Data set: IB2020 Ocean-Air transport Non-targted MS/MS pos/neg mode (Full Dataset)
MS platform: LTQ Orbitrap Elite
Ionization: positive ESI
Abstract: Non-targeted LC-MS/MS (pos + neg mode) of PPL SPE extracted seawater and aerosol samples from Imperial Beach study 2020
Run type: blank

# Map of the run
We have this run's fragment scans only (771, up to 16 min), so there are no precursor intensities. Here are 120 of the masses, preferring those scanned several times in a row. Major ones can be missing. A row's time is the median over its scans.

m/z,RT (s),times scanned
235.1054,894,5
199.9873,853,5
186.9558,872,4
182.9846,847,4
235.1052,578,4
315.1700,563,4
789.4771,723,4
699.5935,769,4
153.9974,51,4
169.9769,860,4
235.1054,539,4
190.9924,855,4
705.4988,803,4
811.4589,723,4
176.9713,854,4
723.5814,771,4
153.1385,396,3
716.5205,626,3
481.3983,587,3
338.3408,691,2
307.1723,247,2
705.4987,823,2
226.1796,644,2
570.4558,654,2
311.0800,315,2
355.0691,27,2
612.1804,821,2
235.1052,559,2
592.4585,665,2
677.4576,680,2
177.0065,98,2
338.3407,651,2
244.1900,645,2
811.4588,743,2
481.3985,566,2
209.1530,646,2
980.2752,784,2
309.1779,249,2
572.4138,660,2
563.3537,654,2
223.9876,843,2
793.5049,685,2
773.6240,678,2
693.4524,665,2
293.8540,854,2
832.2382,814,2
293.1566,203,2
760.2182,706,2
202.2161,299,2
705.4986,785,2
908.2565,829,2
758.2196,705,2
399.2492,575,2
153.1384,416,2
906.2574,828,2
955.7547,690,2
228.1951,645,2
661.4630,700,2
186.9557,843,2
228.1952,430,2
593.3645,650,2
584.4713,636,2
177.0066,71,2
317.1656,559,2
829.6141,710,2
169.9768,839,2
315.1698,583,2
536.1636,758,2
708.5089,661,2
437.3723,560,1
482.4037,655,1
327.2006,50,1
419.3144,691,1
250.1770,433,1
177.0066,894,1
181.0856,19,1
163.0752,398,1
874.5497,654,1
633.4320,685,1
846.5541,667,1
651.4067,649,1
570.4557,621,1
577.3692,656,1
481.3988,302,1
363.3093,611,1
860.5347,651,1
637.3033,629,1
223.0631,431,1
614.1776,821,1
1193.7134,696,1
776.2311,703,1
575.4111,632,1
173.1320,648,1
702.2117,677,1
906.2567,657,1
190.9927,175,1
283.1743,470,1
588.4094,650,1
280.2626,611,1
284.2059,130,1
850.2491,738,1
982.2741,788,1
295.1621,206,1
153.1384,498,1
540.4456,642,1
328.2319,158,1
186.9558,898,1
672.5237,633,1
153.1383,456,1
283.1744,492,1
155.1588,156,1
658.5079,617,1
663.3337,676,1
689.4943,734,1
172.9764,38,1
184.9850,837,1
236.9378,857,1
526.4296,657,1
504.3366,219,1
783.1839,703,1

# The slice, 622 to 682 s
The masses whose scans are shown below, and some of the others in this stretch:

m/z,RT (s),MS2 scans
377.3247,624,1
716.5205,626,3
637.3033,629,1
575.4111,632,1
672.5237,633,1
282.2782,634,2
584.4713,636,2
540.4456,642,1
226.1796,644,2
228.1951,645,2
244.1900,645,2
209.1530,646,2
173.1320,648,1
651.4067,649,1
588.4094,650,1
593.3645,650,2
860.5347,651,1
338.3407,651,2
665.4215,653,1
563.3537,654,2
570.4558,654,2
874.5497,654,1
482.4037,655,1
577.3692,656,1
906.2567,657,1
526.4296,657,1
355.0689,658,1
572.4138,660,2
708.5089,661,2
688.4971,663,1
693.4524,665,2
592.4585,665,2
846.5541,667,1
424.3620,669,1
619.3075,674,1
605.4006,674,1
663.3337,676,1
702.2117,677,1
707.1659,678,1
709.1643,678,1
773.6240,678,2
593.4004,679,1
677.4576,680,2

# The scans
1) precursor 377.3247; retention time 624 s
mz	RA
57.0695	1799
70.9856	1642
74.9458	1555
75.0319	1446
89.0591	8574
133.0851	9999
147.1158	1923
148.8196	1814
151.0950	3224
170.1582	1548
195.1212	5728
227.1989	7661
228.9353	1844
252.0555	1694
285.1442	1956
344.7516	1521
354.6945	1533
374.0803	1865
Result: Tentative composition C21H45O5+.
Annotated peaks: 57.0695 C4H9+; 147.1158 C11H15+; 151.0950 C6H15O4+; 195.1212 C8H19O5+
Possible structures for C21H44O5 [M+H]+ (probability): 2-[2-[2-(2-tridecoxyethoxy)ethoxy]ethoxy]ethanol, CCCCCCCCCCCCCOCCOCCOCCOCCO 0.39; something else 0.61

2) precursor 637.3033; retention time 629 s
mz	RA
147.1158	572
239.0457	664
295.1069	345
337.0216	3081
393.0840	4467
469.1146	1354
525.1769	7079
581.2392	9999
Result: Tentatively CC(C)(C)c1ccc(OP2(=O)OCC3(CO2)COP(=O)(Oc2ccc(C(C)(C)C)cc2C(C)(C)C)OC3)c(C(C)(C)C)c1 (C33H50O8P2, [M+H]+). Class: Organic phosphoric acids and derivatives.
Annotated peaks: 147.1158 C11H15+; 239.0457 C11H12O4P+; 393.0840 C15H23O8P2+; 469.1146 C21H27O8P2+; 525.1769 C25H35O8P2+; 581.2392 C29H43O8P2+ (loss of C4H8)
Possible structures for C33H50O8P2 [M+H]+ (probability): CC(C)(C)c1ccc(OP2(=O)OCC3(CO2)COP(=O)(Oc2ccc(C(C)(C)C)cc2C(C)(C)C)OC3)c(C(C)(C)C)c1 0.65; something else 0.35

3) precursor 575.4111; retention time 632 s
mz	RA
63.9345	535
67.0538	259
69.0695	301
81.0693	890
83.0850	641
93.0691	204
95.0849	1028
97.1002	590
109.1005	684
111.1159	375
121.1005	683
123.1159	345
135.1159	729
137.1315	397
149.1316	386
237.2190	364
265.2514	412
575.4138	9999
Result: Likely formula C29H60O9 ([M+Na]+, ion C29H60NaO9+). Another ion of the same compound would help confirm this.
Annotated peaks: 67.0538 C5H7+; 69.0695 C5H9+; 81.0693 C6H9+; 83.0850 C6H11+; 93.0691 C7H9+; 95.0849 C7H11+; 97.1002 C7H13+; 109.1005 C8H13+; 111.1159 C8H15+; 121.1005 C9H13+; 123.1159 C9H15+; 135.1159 C10H15+; 137.1315 C10H17+; 149.1316 C11H17+; 265.2514 C18H33O+; 575.4138 precursor

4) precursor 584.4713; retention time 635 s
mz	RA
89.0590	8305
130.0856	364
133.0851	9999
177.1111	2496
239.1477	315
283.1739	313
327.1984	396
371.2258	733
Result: Tentatively CCCCCCCCCCCCCCOCCOCCOCCOCCOCCOCCOCCOCCO or a related isomer (C30H62O9, [M+NH4]+). Class: Organooxygen compounds.
Annotated peaks: 89.0590 C4H9O2+; 133.0851 C6H13O3+; 177.1111 C8H17O4+; 371.2258 C16H35O9+

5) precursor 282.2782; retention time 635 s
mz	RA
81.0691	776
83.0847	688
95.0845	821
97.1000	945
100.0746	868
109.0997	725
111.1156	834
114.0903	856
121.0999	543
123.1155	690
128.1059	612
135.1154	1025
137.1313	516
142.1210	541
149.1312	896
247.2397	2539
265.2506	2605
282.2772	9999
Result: A weak lead: FA 18:1 amide, C18H35NO, [M+H]+.
Annotated peaks: 81.0691 C6H9+; 83.0847 C6H11+; 95.0845 C7H11+; 97.1000 C7H13+; 100.0746 C5H10NO+; 109.0997 C8H13+; 111.1156 C8H15+; 114.0903 C6H12NO+; 121.0999 C9H13+; 123.1155 C9H15+; 128.1059 C7H14NO+; 135.1154 C10H15+; 137.1313 C10H17+; 142.1210 C8H16NO+; 149.1312 C11H17+; 247.2397 C18H31+ (loss of H2O + NH3); 265.2506 C18H33O+ (loss of NH3); 282.2772 precursor

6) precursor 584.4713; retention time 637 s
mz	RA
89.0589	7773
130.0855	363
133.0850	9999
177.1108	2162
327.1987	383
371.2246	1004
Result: Tentatively CCCCCCCCCCCCCCOCCOCCOCCOCCOCCOCCOCCOCCO or a related isomer (C30H62O9, [M+NH4]+). Class: Organooxygen compounds.
Annotated peaks: 89.0589 C4H9O2+; 133.0850 C6H13O3+; 177.1108 C8H17O4+; 371.2246 C16H35O9+

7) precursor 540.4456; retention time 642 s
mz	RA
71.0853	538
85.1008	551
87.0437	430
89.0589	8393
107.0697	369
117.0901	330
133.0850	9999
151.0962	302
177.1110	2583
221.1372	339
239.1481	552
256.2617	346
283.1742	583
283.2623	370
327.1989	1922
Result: Tentatively CCCCCCCCCCCCCCOCCOCCOCCOCCOCCOCCOCCO or a related isomer (C28H58O8, [M+NH4]+). Class: Organooxygen compounds.
Annotated peaks: 71.0853 C5H11+; 85.1008 C6H13+; 87.0437 C4H7O2+; 239.1481 C10H23O6+; 283.1742 C12H27O7+; 327.1989 C14H31O8+

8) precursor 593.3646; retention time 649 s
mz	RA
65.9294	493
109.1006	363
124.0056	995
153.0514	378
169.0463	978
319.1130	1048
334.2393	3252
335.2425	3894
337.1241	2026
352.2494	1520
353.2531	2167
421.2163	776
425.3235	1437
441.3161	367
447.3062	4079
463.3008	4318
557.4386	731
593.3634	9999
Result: Tentative composition C31H54NaO9+. A better scan would help confirm this.
Annotated peaks: 109.1006 C8H13+; 153.0514 C6H10NaO3+; 169.0463 C6H10NaO4+; 319.1130 C15H20NaO6+; 335.2425 C17H35O6+; 337.1241 C15H22NaO7+; 353.2531 C17H37O7+; 421.2163 C21H34NaO7+; 447.3062 C25H44NaO5+; 593.3634 precursor

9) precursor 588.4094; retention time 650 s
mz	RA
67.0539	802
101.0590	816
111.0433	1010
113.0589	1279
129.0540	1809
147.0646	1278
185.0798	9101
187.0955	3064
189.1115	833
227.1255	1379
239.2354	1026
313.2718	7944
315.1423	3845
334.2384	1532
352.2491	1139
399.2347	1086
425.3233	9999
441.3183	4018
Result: Tentative composition C31H58NO9+. Another ion of the same compound would help confirm this.
Annotated peaks: 67.0539 C5H7+; 101.0590 C5H9O2+; 111.0433 C6H7O2+; 113.0589 C6H9O2+; 129.0540 C6H9O3+; 147.0646 C6H11O4+; 185.0798 C9H13O4+; 187.0955 C9H15O4+; 189.1115 C9H17O4+; 227.1255 C12H19O4+; 239.2354 C16H31O+; 313.2718 C19H37O3+; 315.1423 C15H23O7+; 399.2347 C21H35O7+; 425.3233 C25H45O5+; 441.3183 C25H45O6+

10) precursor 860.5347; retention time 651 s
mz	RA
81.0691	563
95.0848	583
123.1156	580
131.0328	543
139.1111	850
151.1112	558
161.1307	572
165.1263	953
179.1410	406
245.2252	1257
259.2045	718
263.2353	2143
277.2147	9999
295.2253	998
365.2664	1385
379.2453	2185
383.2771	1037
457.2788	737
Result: By mass alone: 123.1156 C9H15+, 95.0848 C7H11+, 81.0691 C6H9+.

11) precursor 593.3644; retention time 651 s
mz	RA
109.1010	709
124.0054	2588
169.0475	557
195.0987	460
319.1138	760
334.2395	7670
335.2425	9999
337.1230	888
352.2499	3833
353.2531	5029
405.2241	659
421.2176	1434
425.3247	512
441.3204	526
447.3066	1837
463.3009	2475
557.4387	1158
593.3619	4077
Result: Tentative composition C31H54NaO9+. A better scan would help confirm this.
Annotated peaks: 109.1010 C8H13+; 169.0475 C8H9O4+; 195.0987 C9H16NaO3+; 335.2425 C17H35O6+; 337.1230 C15H22NaO7+; 353.2531 C17H37O7+; 405.2241 C21H34NaO6+; 421.2176 C21H34NaO7+; 425.3247 C25H45O5+; 441.3204 C25H45O6+; 593.3619 precursor

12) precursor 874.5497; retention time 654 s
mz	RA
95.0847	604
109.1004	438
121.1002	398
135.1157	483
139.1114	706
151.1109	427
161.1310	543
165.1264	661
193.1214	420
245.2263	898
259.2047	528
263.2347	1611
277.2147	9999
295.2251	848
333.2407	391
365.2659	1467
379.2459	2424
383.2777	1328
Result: By mass alone: 161.1310 C12H17+, 139.1114 C9H15O+, 95.0847 C7H11+.

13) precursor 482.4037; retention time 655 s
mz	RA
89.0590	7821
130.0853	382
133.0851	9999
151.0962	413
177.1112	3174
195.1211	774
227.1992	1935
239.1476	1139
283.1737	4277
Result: Likely formula C25H52O7 ([M+NH4]+, ion C25H56NO7+). Class: Organooxygen compounds.
Annotated peaks: 151.0962 C6H15O4+; 195.1211 C8H19O5+; 227.1992 C14H27O2+; 239.1476 C10H23O6+; 283.1737 C12H27O7+
Possible structures for C25H52O7 [M+NH4]+ (probability): CCCCCCCCCCCCCOCCOCCOCCOCCOCCOCCO 0.27; CCCCCCCCCCCC(C)OCCOCCOCCOCCOCCOCCO (in silico) 0.08; something else 0.65

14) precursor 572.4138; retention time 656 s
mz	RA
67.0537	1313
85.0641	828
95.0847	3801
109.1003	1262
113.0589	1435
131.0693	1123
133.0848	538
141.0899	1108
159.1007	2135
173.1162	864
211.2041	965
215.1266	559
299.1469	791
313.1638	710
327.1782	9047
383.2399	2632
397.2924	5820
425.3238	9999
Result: Tentative composition C31H58NO8+.
Annotated peaks: 67.0537 C5H7+; 85.0641 C5H9O+; 95.0847 C7H11+; 109.1003 C8H13+; 113.0589 C6H9O2+; 131.0693 C6H11O3+; 141.0899 C8H13O2+; 159.1007 C8H15O3+; 173.1162 C9H17O3+; 211.2041 C14H27O+; 215.1266 C11H19O4+; 299.1469 C15H23O6+; 313.1638 C16H25O6+; 327.1782 C17H27O6+; 383.2399 C21H35O6+; 397.2924 C23H41O5+; 425.3238 C25H45O5+

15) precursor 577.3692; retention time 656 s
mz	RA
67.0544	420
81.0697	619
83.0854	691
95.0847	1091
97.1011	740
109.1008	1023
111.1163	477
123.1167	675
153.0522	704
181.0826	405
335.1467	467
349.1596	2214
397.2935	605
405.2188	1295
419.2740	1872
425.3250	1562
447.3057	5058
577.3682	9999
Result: Tentative composition C31H54NaO8+.
Annotated peaks: 67.0544 C5H7+; 81.0697 C6H9+; 83.0854 C6H11+; 95.0847 C7H11+; 97.1011 C7H13+; 109.1008 C8H13+; 111.1163 C8H15+; 123.1167 C9H15+; 153.0522 C6H10NaO3+; 181.0826 C8H14NaO3+; 335.1467 C16H24NaO6+; 349.1596 C17H26NaO6+; 397.2935 C23H41O5+; 425.3250 C25H45O5+; 577.3682 precursor

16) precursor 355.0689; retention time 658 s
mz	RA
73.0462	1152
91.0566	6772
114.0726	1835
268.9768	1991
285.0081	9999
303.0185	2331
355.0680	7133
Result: Likely siloxane background ion. A better scan would help confirm this.

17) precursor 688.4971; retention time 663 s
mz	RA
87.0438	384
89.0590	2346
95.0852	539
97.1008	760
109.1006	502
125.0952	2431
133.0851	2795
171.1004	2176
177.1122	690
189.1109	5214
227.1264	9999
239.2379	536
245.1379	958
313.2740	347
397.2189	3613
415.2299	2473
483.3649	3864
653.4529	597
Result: Tentative composition C37H70NO10+.
Annotated peaks: 95.0852 C7H11+; 97.1008 C7H13+; 109.1006 C8H13+; 125.0952 C8H13O+; 171.1004 C9H15O3+; 189.1109 C9H17O4+; 227.1264 C12H19O4+; 245.1379 C12H21O5+; 415.2299 C21H35O8+; 483.3649 C28H51O6+; 653.4529 C37H65O9+ (loss of H2O + NH3)

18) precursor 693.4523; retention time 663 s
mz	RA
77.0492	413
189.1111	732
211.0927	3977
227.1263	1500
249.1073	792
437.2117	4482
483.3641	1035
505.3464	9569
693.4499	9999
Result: Tentative composition C37H66NaO10+.
Annotated peaks: 189.1111 C9H17O4+; 211.0927 C9H16NaO4+; 227.1263 C12H19O4+; 249.1073 C12H18NaO4+; 437.2117 C21H34NaO8+; 693.4499 precursor

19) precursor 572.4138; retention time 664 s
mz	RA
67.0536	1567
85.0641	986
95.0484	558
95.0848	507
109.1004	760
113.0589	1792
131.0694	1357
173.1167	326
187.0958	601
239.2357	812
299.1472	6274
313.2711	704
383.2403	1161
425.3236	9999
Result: Tentative composition C31H58NO8+.
Annotated peaks: 67.0536 C5H7+; 85.0641 C5H9O+; 95.0484 C6H7O+; 95.0848 C7H11+; 109.1004 C8H13+; 113.0589 C6H9O2+; 131.0694 C6H11O3+; 187.0958 C9H15O4+; 239.2357 C16H31O+; 299.1472 C15H23O6+; 313.2711 C19H37O3+; 383.2403 C21H35O6+; 425.3236 C25H45O5+

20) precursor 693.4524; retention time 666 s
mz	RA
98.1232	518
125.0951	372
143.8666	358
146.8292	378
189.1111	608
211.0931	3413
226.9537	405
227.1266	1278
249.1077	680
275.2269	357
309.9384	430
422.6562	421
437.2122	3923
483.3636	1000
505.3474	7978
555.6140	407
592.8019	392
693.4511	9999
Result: Tentative composition C37H66NaO10+.
Annotated peaks: 125.0951 C8H13O+; 189.1111 C9H17O4+; 211.0931 C9H16NaO4+; 227.1266 C12H19O4+; 249.1077 C12H18NaO4+; 437.2122 C21H34NaO8+; 693.4511 precursor

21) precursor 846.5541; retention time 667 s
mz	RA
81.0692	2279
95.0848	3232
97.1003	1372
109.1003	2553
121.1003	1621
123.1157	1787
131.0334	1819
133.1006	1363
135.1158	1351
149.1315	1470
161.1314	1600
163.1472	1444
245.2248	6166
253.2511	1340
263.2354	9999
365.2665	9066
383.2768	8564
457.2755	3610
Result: By mass alone: 163.1472 C12H19+, 161.1314 C12H17+, 149.1315 C11H17+, 135.1158 C10H15+, 133.1006 C10H13+, 123.1157 C9H15+, 121.1003 C9H13+, 109.1003 C8H13+, 97.1003 C7H13+, 95.0848 C7H11+, 81.0692 C6H9+.

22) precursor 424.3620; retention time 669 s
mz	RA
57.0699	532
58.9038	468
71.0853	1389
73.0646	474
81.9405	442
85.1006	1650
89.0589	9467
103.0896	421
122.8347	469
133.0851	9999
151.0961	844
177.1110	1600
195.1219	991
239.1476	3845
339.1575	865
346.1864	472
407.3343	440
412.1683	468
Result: Likely Laureth-5, CCCCCCCCCCCCOCCOCCOCCOCCOCCO or a close isomer (C22H46O6, [M+NH4]+). Class: Organooxygen compounds.
Annotated peaks: 57.0699 C4H9+; 71.0853 C5H11+; 73.0646 C4H9O+; 85.1006 C6H13+; 151.0961 C6H15O4+; 195.1219 C8H19O5+; 239.1476 C10H23O6+; 407.3343 C22H47O6+ (loss of NH3)
Possible structures for C22H46O6 [M+NH4]+ (probability): Laureth-5, CCCCCCCCCCCCOCCOCCOCCOCCOCCO 0.47; CCCCCCCCCCC(C)OCCOCCOCCOCCOCCO 0.17; CCCCCCCCCC(CC)OCCOCCOCCOCCOCCO 0.09; CCCCCCCC(CCCC)OCCOCCOCCOCCOCCO 0.04; something else 0.23

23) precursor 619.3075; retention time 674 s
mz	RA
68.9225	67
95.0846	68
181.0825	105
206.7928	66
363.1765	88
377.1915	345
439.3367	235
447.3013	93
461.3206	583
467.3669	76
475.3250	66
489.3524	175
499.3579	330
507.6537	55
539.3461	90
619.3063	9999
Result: Mass differences fit SO3 to 539.3461. By mass alone: 95.0846 C7H11+.

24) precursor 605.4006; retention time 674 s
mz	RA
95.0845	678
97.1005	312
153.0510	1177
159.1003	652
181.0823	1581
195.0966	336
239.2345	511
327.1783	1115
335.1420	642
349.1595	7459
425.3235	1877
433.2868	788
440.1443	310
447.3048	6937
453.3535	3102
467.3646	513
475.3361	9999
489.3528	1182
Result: Tentative composition C33H58NaO8+.
Annotated peaks: 95.0845 C7H11+; 153.0510 C6H10NaO3+; 159.1003 C8H15O3+; 181.0823 C8H14NaO3+; 239.2345 C16H31O+; 327.1783 C17H27O6+; 335.1420 C16H24NaO6+; 349.1595 C17H26NaO6+; 433.2868 C24H42NaO5+; 467.3646 C26H52NaO5+

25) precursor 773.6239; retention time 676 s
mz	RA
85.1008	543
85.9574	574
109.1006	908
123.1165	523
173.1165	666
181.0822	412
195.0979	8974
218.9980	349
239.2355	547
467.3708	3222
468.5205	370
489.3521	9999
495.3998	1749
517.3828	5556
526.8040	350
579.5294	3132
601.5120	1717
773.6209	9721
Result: Likely formula C46H86O7 ([M+Na]+, ion C46H86NaO7+). Class: Glycerolipids.
Annotated peaks: 85.1008 C6H13+; 109.1006 C8H13+; 123.1165 C9H15+; 173.1165 C9H17O3+; 181.0822 C8H14NaO3+; 195.0979 C9H16NaO3+; 239.2355 C16H31O+; 489.3521 C28H50NaO5+; 517.3828 C30H54NaO5+; 773.6209 precursor

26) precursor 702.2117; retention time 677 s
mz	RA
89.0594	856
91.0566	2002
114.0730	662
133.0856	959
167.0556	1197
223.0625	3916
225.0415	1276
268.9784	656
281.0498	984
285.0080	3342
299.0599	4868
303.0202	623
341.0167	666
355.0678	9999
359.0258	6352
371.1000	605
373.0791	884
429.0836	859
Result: Likely siloxane background ion.

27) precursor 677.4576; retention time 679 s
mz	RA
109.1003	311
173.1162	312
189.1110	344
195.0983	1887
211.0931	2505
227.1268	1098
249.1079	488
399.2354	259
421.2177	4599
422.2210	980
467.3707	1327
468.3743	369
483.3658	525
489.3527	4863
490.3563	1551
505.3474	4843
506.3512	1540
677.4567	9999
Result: Tentative composition C37H66NaO9+.
Annotated peaks: 109.1003 C8H13+; 173.1162 C9H17O3+; 189.1110 C9H17O4+; 195.0983 C9H16NaO3+; 211.0931 C9H16NaO4+; 227.1268 C12H19O4+; 249.1079 C12H18NaO4+; 421.2177 C21H34NaO7+; 677.4567 precursor

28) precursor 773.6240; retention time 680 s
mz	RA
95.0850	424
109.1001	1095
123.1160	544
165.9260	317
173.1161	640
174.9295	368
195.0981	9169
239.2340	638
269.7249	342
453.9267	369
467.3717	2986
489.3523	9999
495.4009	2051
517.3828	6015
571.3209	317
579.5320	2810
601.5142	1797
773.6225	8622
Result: Likely formula C46H86O7 ([M+Na]+, ion C46H86NaO7+). Class: Glycerolipids.
Annotated peaks: 95.0850 C7H11+; 109.1001 C8H13+; 123.1160 C9H15+; 173.1161 C9H17O3+; 195.0981 C9H16NaO3+; 239.2340 C16H31O+; 467.3717 C28H51O5+; 489.3523 C28H50NaO5+; 517.3828 C30H54NaO5+; 773.6225 precursor

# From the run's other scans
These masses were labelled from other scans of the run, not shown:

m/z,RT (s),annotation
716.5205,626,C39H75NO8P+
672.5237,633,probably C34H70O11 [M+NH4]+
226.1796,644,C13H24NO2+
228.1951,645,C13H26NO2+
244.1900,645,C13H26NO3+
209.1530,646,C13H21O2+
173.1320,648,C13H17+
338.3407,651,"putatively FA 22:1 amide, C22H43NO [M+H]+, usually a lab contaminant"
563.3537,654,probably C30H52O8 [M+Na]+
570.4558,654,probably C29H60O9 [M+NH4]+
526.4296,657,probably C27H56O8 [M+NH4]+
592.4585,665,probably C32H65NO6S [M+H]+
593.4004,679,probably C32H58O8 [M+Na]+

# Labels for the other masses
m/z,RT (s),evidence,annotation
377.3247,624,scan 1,tentatively C21H45O5+
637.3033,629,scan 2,"tentatively CC(C)(C)c1ccc(OP2(=O)OCC3(CO2)COP(=O)(Oc2ccc(C(C)(C)C)cc2C(C)(C)C)OC3)c(C(C)(C)C)c1, C33H50O8P2 [M+H]+, usually a lab contaminant"
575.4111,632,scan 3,probably C29H60O9 [M+Na]+
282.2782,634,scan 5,"tentatively FA 18:1 amide, C18H35NO [M+H]+, usually a lab contaminant"
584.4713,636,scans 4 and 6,"tentatively CCCCCCCCCCCCCCOCCOCCOCCOCCOCCOCCOCCOCCO or an isomer, C30H62O9 [M+NH4]+, usually a lab contaminant"
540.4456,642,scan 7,"tentatively CCCCCCCCCCCCCCOCCOCCOCCOCCOCCOCCOCCO or an isomer, C28H58O8 [M+NH4]+, usually a lab contaminant"
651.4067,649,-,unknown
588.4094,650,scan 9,tentatively C31H58NO9+
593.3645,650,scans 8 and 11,tentatively C31H54NaO9+
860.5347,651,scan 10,unknown
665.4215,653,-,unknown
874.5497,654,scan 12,unknown
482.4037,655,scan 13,probably C25H52O7 [M+NH4]+
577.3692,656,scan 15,tentatively C31H54NaO8+
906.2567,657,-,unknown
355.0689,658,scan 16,probably a siloxane background ion
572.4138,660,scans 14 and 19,tentatively C31H58NO8+
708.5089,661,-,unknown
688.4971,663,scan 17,tentatively C37H70NO10+
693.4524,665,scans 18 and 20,tentatively C37H66NaO10+
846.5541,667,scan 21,unknown
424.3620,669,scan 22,"likely Laureth-5 or an isomer, C22H46O6 [M+NH4]+, usually a lab contaminant"
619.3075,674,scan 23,unknown
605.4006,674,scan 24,tentatively C33H58NaO8+
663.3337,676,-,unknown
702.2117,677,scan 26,probably a siloxane background ion
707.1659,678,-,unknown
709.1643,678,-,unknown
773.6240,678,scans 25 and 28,probably C46H86O7 [M+Na]+
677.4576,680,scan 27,tentatively C37H66NaO9+